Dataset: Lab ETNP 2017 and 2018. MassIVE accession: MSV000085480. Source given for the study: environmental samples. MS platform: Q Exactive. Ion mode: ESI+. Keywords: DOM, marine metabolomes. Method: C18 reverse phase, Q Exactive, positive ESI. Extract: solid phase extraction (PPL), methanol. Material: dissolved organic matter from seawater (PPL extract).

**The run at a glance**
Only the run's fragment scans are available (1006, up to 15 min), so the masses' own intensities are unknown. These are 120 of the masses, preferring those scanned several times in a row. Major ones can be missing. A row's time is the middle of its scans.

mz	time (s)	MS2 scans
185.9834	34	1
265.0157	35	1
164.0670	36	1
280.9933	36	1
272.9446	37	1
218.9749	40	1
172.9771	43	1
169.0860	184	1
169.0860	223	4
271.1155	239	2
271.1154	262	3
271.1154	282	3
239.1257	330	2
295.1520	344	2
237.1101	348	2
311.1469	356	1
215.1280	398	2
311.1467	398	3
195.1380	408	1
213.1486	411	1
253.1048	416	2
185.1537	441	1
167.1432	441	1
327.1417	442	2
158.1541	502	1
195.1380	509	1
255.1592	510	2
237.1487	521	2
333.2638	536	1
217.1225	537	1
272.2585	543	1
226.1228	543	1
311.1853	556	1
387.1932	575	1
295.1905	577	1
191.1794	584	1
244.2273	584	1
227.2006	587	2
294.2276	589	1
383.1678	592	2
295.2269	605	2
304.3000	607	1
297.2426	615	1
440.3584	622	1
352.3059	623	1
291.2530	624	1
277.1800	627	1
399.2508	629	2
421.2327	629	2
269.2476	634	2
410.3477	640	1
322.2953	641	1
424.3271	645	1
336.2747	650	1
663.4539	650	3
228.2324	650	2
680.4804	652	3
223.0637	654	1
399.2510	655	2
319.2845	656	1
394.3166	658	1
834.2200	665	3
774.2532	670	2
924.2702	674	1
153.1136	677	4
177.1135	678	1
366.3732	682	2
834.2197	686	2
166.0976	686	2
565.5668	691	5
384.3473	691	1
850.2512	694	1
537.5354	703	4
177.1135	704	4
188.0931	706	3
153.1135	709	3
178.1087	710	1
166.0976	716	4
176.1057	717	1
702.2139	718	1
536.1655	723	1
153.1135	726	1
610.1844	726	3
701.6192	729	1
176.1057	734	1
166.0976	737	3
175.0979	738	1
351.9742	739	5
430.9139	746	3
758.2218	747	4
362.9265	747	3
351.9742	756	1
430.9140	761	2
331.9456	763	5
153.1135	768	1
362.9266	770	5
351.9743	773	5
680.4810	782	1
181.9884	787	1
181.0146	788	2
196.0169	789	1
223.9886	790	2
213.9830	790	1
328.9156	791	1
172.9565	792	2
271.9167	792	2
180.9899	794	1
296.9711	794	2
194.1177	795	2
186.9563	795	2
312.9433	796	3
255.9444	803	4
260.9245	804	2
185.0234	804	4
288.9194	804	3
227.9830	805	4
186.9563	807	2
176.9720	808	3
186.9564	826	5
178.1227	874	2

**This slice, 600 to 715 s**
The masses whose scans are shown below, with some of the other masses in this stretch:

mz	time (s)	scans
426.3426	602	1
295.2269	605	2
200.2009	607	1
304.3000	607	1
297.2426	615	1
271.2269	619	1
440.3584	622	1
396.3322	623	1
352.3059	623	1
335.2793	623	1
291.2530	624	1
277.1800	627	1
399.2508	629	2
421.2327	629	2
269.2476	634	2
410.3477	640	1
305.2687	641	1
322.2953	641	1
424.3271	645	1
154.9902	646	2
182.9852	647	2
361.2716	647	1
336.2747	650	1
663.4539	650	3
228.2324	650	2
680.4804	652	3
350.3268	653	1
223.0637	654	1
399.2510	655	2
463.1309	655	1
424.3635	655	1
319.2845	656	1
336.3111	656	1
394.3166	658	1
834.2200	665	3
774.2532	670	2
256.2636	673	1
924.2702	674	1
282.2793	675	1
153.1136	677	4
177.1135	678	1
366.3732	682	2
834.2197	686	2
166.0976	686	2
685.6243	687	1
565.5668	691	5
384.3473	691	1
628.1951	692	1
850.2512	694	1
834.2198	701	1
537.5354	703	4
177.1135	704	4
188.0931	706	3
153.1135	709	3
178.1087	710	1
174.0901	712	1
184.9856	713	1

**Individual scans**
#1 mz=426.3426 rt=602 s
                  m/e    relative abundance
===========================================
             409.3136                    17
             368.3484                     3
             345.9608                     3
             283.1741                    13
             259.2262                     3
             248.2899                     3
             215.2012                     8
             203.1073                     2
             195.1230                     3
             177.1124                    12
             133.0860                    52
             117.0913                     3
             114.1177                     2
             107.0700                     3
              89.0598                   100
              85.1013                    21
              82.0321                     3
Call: Tentatively CCCCCCCCCOCCOCCOCCOCCOCCOCCO (C21H44O7, [M+NH4]+). Confidence 0.65.
Peaks: 85.1013 = C6H13+; 89.0598 = C4H9O2+; 133.0860 = C6H13O3+; 177.1124 = C8H17O4+; 215.2012 = C13H27O2+
Chance of each structure for C21H44O7 [M+NH4]+: CCCCCCCCCOCCOCCOCCOCCOCCOCCO: 65%; not listed: 35%

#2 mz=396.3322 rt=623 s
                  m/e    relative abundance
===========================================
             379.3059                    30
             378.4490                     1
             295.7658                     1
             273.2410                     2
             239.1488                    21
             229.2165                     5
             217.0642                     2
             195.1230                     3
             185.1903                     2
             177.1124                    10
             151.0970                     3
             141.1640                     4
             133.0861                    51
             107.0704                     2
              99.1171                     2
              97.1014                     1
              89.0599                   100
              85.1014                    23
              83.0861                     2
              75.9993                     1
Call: [M+NH4]+ of C20H42O6; a weak lead is 2-[2-[2-[2-(2-decoxyethoxy)ethoxy]ethoxy]ethoxy]ethanol, CCCCCCCCCCOCCOCCOCCOCCOCCO or something close to it. Confidence 0.51.
Peaks: 85.1014 = C6H13+; 89.0599 = C4H9O2+; 133.0861 = C6H13O3+; 177.1124 = C8H17O4+; 239.1488 = C10H23O6+ (C10H23N lost); 379.3059 = C20H43O6+ (NH3 lost)

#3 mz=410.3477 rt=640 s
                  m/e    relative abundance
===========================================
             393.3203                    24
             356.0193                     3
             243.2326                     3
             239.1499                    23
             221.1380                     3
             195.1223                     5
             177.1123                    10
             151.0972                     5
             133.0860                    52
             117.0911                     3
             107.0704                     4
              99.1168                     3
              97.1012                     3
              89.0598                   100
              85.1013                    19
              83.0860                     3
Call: [M+NH4]+ of C21H44O6; a weak lead is 2-[2-[2-[2-(2-undecoxyethoxy)ethoxy]ethoxy]ethoxy]ethanol, CCCCCCCCCCCOCCOCCOCCOCCOCCO or something close to it. Confidence 0.66.
Peaks: 85.1013 = C6H13+; 151.0972 = C6H15O4+; 195.1223 = C8H19O5+; 239.1499 = C10H23O6+ (C11H25N lost); 393.3203 = C21H45O6+ (NH3 lost)

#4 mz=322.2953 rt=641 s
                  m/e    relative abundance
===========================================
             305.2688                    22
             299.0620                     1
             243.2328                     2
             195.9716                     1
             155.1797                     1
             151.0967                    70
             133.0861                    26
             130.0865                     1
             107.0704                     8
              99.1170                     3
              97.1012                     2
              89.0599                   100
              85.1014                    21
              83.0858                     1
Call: [M+NH4]+ of C17H36O4; a weak lead is 2-[2-(2-undecoxyethoxy)ethoxy]ethanol, CCCCCCCCCCCOCCOCCOCCO or something close to it. Confidence 0.69.
Peaks: 85.1014 = C6H13+; 107.0704 = C4H11O3+; 151.0967 = C6H15O4+ (C11H25N lost); 305.2688 = C17H37O4+ (NH3 lost)

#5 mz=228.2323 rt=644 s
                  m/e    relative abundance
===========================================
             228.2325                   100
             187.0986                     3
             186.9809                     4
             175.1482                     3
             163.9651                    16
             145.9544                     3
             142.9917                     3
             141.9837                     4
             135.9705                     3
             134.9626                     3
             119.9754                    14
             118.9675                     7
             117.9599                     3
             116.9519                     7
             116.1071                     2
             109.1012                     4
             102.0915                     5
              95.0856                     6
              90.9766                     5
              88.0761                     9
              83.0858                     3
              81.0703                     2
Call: Composition C14H30NO+; not identified further.

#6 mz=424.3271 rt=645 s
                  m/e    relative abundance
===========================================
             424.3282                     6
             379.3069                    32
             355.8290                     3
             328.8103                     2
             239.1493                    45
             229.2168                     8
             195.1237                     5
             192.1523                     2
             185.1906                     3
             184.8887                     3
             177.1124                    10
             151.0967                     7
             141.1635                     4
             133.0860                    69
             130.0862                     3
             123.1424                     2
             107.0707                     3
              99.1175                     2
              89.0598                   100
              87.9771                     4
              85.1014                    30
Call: Best ion formula, uncertain: C21H46NO7+. Confidence 0.58.
Peaks: 85.1014 = C6H13+; 89.0598 = C4H9O2+; 133.0860 = C6H13O3+; 151.0967 = C6H15O4+; 177.1124 = C8H17O4+; 195.1237 = C8H19O5+; 229.2168 = C14H29O2+ (C7H17NO5 lost); 239.1493 = C10H23O6+ (C11H23NO lost); 379.3069 = C20H43O6+ (CH3NO lost); 424.3282 = C21H46NO7+ (precursor)
Chance of each structure for C21H42O7 [M+NH4]+: CCCCCCCCCCOCCOCCOCCOCCOCCOC=O (in silico): 13%; not listed: 87%

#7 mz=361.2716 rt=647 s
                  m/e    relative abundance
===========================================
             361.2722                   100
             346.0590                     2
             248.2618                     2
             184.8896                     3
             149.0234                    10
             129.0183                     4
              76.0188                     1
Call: Composition C21H38NaO3+; not identified further. Another ion of the same compound would help confirm this.

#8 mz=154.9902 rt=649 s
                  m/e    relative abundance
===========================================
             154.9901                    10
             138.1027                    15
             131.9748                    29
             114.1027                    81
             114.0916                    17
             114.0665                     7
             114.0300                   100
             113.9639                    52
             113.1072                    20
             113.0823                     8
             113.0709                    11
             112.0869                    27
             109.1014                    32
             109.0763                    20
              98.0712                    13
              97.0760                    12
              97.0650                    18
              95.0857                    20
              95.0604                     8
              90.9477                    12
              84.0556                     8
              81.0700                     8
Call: Formula: undetermined. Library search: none.

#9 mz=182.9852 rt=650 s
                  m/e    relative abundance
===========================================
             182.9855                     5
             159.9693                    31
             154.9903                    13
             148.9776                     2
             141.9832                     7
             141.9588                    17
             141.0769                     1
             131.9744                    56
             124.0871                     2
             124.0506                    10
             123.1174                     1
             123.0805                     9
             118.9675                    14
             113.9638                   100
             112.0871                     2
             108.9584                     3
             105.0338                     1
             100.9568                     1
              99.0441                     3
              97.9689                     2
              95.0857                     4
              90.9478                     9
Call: Reads as inorganic or metal-containing ion. A better scan would help confirm this. Confidence 0.78.

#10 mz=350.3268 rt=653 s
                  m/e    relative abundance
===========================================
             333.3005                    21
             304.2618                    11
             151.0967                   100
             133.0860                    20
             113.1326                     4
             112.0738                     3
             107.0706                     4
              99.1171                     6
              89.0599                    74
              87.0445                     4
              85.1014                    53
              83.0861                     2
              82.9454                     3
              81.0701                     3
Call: [M+NH4]+ of C19H40O4; a weak lead is 2-[2-(2-tridecoxyethoxy)ethoxy]ethanol, CCCCCCCCCCCCCOCCOCCOCCO or something close to it. Confidence 0.57. Class: Organooxygen compounds.
Peaks: 85.1014 = C6H13+; 87.0445 = C4H7O2+; 99.1171 = C7H15+; 113.1326 = C8H17+; 151.0967 = C6H15O4+ (C13H29N lost); 333.3005 = C19H41O4+ (NH3 lost)

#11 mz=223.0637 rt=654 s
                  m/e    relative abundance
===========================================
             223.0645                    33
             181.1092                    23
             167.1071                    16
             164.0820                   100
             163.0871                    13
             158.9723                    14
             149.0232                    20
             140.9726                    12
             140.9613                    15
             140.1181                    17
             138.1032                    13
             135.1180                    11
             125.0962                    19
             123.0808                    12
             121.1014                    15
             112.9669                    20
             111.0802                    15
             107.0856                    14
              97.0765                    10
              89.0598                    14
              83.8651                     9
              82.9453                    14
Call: Small ions: 125.0962 C8H13O+, 111.0802 C7H11O+, 107.0856 C8H11+, 97.0765 C5H9N2+, 89.0598 C4H9O2+. Formula: undetermined. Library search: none.

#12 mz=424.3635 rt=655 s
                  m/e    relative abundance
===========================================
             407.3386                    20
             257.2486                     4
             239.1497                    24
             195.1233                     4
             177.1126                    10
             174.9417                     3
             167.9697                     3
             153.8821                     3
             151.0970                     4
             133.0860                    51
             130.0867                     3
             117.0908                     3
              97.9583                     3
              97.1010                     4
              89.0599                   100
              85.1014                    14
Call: Likely Laureth-5, CCCCCCCCCCCCOCCOCCOCCOCCOCCO or a close isomer (C22H46O6, [M+NH4]+). Confidence 0.81. Class: Organooxygen compounds.
Peaks: 85.1014 = C6H13+; 151.0970 = C6H15O4+; 239.1497 = C10H23O6+ (C12H27N lost)

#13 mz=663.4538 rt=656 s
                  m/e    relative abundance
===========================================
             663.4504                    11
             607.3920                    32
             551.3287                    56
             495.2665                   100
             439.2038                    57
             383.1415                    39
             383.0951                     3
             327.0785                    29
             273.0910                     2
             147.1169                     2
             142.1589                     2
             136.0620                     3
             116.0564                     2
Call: Tris(2,4-di-tert-butylphenyl)phosphate, C42H63O4P, [M+H]+, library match (level 2). SMILES CC(C)(C)c1ccc(OP(=O)(Oc2ccc(C(C)(C)C)cc2C(C)(C)C)Oc2ccc(C(C)(C)C)cc2C(C)(C)C)c(C(C)(C)C)c1.
Peaks: 383.1415 = C22H24O4P+; 439.2038 = C26H32O4P+; 495.2665 = C30H40O4P+ (C12H24 lost); 551.3287 = C34H48O4P+ (C8H16 lost); 607.3920 = C38H56O4P+ (C4H8 lost); 663.4504 = C42H64O4P+ (precursor)

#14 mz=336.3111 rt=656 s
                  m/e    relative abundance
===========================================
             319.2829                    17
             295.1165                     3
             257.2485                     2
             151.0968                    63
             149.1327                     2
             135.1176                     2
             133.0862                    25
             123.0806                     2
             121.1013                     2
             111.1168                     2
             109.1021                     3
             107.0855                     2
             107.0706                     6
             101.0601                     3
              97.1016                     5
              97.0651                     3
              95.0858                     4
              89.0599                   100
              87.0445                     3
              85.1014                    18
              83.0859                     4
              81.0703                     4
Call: Likely Triethylene Glycol Monododecyl Ether, CCCCCCCCCCCCOCCOCCOCCO or a close isomer (C18H38O4, [M+NH4]+). Confidence 0.71. Class: Organooxygen compounds.
Peaks: 85.1014 = C6H13+; 95.0858 = C7H11+; 97.1016 = C7H13+; 107.0706 = C4H11O3+; 151.0968 = C6H15O4+ (C12H27N lost)

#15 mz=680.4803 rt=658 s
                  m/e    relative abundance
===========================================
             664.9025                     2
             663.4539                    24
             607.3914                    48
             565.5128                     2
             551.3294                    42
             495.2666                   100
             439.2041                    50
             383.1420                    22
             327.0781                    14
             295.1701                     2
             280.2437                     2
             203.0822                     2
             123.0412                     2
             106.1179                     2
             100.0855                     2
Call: Comes out with scan 13, and the two masses fit one molecule, C42H63O4P, as [M+H]+ there and [M+NH4]+ here. [M+NH4]+ of C42H63O4P, probably Tris(2,4-di-tert-butylphenyl)phosphate, CC(C)(C)c1ccc(OP(=O)(Oc2ccc(C(C)(C)C)cc2C(C)(C)C)Oc2ccc(C(C)(C)C)cc2C(C)(C)C)c(C(C)(C)C)c1. Confidence 0.84.
Peaks: 327.0781 = C18H16O4P+; 383.1420 = C22H24O4P+; 439.2041 = C26H32O4P+; 495.2666 = C30H40O4P+ (C12H27N lost); 551.3294 = C34H48O4P+ (C8H19N lost); 607.3914 = C38H56O4P+ (C4H11N lost); 663.4539 = C42H64O4P+ (NH3 lost)
Chance of each structure for C42H63O4P [M+NH4]+: Tris(2,4-di-tert-butylphenyl)phosphate, CC(C)(C)c1ccc(OP(=O)(Oc2ccc(C(C)(C)C)cc2C(C)(C)C)Oc2ccc(C(C)(C)C)cc2C(C)(C)C)c(C(C)(C)C)c1: 84%; not listed: 16%

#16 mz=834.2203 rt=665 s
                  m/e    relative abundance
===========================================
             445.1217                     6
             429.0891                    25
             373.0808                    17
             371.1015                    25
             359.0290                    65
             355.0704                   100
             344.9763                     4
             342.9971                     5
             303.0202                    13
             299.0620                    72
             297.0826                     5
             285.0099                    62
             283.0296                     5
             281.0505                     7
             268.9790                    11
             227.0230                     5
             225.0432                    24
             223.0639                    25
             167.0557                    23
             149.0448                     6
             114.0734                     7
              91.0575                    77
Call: Reads as siloxane background ion. Confidence 0.95.

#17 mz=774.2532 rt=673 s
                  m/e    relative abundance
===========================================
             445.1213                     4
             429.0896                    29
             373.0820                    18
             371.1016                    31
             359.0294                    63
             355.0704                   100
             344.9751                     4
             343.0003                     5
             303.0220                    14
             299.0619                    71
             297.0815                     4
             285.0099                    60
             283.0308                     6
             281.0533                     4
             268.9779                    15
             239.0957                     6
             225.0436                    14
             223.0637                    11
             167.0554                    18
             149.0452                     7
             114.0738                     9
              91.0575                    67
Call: Reads as siloxane background ion. Confidence 0.95.

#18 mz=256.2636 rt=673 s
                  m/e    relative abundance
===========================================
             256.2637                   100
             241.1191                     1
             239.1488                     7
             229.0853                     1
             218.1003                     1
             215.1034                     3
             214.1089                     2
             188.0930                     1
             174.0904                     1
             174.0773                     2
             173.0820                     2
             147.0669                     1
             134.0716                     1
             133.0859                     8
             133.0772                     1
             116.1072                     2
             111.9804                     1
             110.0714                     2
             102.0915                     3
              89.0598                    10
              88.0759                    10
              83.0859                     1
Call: Composition C16H34NO+; not identified further. A better scan would help confirm this.

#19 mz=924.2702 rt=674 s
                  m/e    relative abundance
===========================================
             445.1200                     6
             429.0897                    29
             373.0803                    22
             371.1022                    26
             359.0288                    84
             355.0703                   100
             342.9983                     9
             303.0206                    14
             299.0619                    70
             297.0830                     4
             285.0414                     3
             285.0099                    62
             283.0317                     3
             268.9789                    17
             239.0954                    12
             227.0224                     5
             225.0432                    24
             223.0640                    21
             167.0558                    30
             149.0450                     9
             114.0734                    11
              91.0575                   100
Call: Reads as siloxane background ion. Confidence 0.95.

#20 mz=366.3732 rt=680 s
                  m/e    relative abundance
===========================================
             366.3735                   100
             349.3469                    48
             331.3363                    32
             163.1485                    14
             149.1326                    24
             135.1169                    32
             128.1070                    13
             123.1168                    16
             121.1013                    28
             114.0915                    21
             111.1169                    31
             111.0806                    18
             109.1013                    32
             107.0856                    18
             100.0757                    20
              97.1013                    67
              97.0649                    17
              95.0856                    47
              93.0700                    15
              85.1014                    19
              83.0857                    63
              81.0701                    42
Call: Ion C24H48NO+, likely [M+H]+ of C24H47NO; structure open. Confidence 0.93.
Peaks: 81.0701 = C6H9+; 83.0857 = C6H11+; 85.1014 = C6H13+; 93.0700 = C7H9+; 95.0856 = C7H11+; 97.0649 = C6H9O+; 97.1013 = C7H13+; 100.0757 = C5H10NO+; 107.0856 = C8H11+; 109.1013 = C8H13+; 111.0806 = C7H11O+; 111.1169 = C8H15+; 114.0915 = C6H12NO+; 121.1013 = C9H13+; 123.1168 = C9H15+; 128.1070 = C7H14NO+; 135.1169 = C10H15+; 149.1326 = C11H17+; 163.1485 = C12H19+; 331.3363 = C24H43+ (H2O + NH3 lost); 349.3469 = C24H45O+ (NH3 lost); 366.3735 = C24H48NO+ (precursor)

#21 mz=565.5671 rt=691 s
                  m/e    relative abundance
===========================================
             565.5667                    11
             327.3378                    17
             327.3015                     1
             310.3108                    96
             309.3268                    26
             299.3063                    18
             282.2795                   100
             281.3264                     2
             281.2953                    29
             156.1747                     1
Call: Likely N-[2-(hexadecanoylamino)ethyl]octadecanamide, CCCCCCCCCCCCCCCCCC(=O)NCCNC(=O)CCCCCCCCCCCCCCC or a close isomer (C36H72N2O2, [M+H]+). Confidence 0.73.
Peaks: 281.2953 = C18H37N2+; 282.2795 = C18H36NO+; 299.3063 = C18H39N2O+; 309.3268 = C20H41N2+; 310.3108 = C20H40NO+; 327.3378 = C20H43N2O+; 565.5667 = C36H73N2O2+ (precursor)

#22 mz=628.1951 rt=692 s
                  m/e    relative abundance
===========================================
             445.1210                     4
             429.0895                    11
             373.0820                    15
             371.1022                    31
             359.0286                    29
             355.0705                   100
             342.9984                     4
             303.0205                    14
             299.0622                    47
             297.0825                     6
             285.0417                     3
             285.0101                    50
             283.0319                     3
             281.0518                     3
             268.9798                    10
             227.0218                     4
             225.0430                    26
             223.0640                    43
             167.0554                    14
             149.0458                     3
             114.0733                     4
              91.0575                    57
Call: Reads as siloxane background ion. Confidence 0.95.

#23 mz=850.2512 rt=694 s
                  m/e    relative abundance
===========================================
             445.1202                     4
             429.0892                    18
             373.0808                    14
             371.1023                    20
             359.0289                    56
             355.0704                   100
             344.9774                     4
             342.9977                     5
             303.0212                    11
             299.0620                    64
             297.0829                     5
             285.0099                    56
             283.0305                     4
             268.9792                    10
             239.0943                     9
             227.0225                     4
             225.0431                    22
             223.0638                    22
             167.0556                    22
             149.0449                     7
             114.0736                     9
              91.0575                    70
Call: Reads as siloxane background ion. Confidence 0.95.

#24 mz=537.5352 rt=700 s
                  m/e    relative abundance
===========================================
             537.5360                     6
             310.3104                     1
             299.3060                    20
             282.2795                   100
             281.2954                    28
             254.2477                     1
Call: Likely N-[2-(hexadecanoylamino)ethyl]hexadecanamide, CCCCCCCCCCCCCCCC(=O)NCCNC(=O)CCCCCCCCCCCCCCC or a close isomer (C34H68N2O2, [M+H]+). Confidence 0.73.
Peaks: 281.2954 = C18H37N2+; 282.2795 = C18H36NO+; 299.3060 = C18H39N2O+; 537.5360 = C34H69N2O2+ (precursor)

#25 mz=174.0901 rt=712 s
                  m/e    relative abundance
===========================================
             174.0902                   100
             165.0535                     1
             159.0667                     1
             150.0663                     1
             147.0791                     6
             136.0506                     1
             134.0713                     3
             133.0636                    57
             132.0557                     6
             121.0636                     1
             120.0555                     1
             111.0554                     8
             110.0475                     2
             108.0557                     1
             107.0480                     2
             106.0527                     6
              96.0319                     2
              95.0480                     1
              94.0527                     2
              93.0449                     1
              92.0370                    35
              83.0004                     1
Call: Small ions: 132.0557 C7H6N3+. Formula: undetermined. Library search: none.

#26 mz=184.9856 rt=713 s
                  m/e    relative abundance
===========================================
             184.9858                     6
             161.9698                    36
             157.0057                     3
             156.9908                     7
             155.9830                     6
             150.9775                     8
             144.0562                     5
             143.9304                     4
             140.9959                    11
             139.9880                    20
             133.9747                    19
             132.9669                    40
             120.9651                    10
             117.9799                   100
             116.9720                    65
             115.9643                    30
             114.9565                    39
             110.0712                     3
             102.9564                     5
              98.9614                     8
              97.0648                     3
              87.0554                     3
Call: Reads as inorganic or metal-containing ion. Confidence 0.80.

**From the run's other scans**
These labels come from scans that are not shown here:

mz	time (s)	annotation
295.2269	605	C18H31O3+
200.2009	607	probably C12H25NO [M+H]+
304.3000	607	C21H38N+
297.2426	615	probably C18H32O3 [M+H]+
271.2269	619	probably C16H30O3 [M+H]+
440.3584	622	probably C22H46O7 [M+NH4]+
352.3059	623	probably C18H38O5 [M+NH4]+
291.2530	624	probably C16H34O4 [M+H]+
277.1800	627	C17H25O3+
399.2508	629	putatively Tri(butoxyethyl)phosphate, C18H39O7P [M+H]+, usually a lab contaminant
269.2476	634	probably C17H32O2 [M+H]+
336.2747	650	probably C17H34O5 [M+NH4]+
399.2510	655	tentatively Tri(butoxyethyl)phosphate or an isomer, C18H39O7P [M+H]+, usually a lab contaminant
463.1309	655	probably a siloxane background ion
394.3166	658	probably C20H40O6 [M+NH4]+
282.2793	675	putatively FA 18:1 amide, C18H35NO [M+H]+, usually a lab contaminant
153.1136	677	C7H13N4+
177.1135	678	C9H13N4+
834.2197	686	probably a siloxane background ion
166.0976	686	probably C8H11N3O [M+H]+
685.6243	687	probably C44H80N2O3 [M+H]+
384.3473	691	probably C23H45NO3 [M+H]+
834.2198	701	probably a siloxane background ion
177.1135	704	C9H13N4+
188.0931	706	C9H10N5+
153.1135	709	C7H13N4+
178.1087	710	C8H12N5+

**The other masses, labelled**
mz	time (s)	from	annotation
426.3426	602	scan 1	tentatively CCCCCCCCCOCCOCCOCCOCCOCCOCCO, C21H44O7 [M+NH4]+, usually a lab contaminant
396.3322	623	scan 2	tentatively 2-[2-[2-[2-(2-decoxyethoxy)ethoxy]ethoxy]ethoxy]ethanol or an isomer, C20H42O6 [M+NH4]+, usually a lab contaminant
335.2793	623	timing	probably [M+H]+ of the molecule that gives 352.3059 (C18H38O5)
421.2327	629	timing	probably [M+Na]+ of the molecule that gives 399.2508 (putatively Tri(butoxyethyl)phosphate), usually a lab contaminant
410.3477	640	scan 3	tentatively 2-[2-[2-[2-(2-undecoxyethoxy)ethoxy]ethoxy]ethoxy]ethanol or an isomer, C21H44O6 [M+NH4]+, usually a lab contaminant
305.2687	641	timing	probably [M+H]+ of the molecule that gives 322.2953 (tentatively 2-[2-(2-undecoxyethoxy)ethoxy]ethanol or an isomer), usually a lab contaminant
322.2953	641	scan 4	tentatively 2-[2-(2-undecoxyethoxy)ethoxy]ethanol or an isomer, C17H36O4 [M+NH4]+, usually a lab contaminant
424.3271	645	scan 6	tentatively C21H46NO7+
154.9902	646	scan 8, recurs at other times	unknown (perhaps background, or a peak's tail)
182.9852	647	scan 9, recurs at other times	probably an inorganic or metal-containing ion (perhaps background, or a peak's tail)
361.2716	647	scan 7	probably C21H38NaO3+
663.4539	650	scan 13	putatively Tris(2,4-di-tert-butylphenyl)phosphate, C42H63O4P [M+H]+, usually a lab contaminant
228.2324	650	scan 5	probably C14H30NO+
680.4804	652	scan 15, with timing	probably [M+NH4]+ of the molecule that gives 663.4539 (putatively Tris(2,4-di-tert-butylphenyl)phosphate), usually a lab contaminant
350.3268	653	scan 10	tentatively 2-[2-(2-tridecoxyethoxy)ethoxy]ethanol or an isomer, C19H40O4 [M+NH4]+, usually a lab contaminant
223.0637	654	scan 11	unknown
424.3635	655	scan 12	likely Laureth-5 or an isomer, C22H46O6 [M+NH4]+, usually a lab contaminant
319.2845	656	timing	probably [M+H]+ of the molecule that gives 336.3111 (likely Triethylene Glycol Monododecyl Ether or an isomer), usually a lab contaminant
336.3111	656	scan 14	likely Triethylene Glycol Monododecyl Ether or an isomer, C18H38O4 [M+NH4]+, usually a lab contaminant
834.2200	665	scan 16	probably a siloxane background ion
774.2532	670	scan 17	probably a siloxane background ion
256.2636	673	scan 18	probably C16H34NO+
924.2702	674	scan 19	probably a siloxane background ion
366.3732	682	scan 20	probably C24H47NO [M+H]+
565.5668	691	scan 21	likely N-[2-(hexadecanoylamino)ethyl]octadecanamide or an isomer, C36H72N2O2 [M+H]+, usually a lab contaminant
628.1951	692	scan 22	probably a siloxane background ion
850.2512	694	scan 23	probably a siloxane background ion
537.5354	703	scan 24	likely N-[2-(hexadecanoylamino)ethyl]hexadecanamide or an isomer, C34H68N2O2 [M+H]+, usually a lab contaminant
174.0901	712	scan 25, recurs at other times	unknown (perhaps background, or a peak's tail)
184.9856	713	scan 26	probably an inorganic or metal-containing ion

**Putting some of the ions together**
- At 623 s, 2 masses probably come from one molecule, C18H38O5: 352.3059 [M+NH4]+ and 335.2793 [M+H]+.
- At 629 s, 2 masses probably come from one molecule, putatively Tri(butoxyethyl)phosphate (C18H39O7P), usually a lab contaminant: 399.2508 [M+H]+ and 421.2327 [M+Na]+.
- At 641 s, 2 masses probably come from one molecule, tentatively 2-[2-(2-undecoxyethoxy)ethoxy]ethanol or an isomer (C17H36O4), usually a lab contaminant: 322.2953 [M+NH4]+ and 305.2687 [M+H]+.
- At 650 s, 2 masses probably come from one molecule, putatively Tris(2,4-di-tert-butylphenyl)phosphate (C42H63O4P), usually a lab contaminant: 663.4539 [M+H]+ and 680.4804 [M+NH4]+.
- At 656 s, 2 masses probably come from one molecule, likely Triethylene Glycol Monododecyl Ether or an isomer (C18H38O4), usually a lab contaminant: 336.3111 [M+NH4]+ and 319.2845 [M+H]+.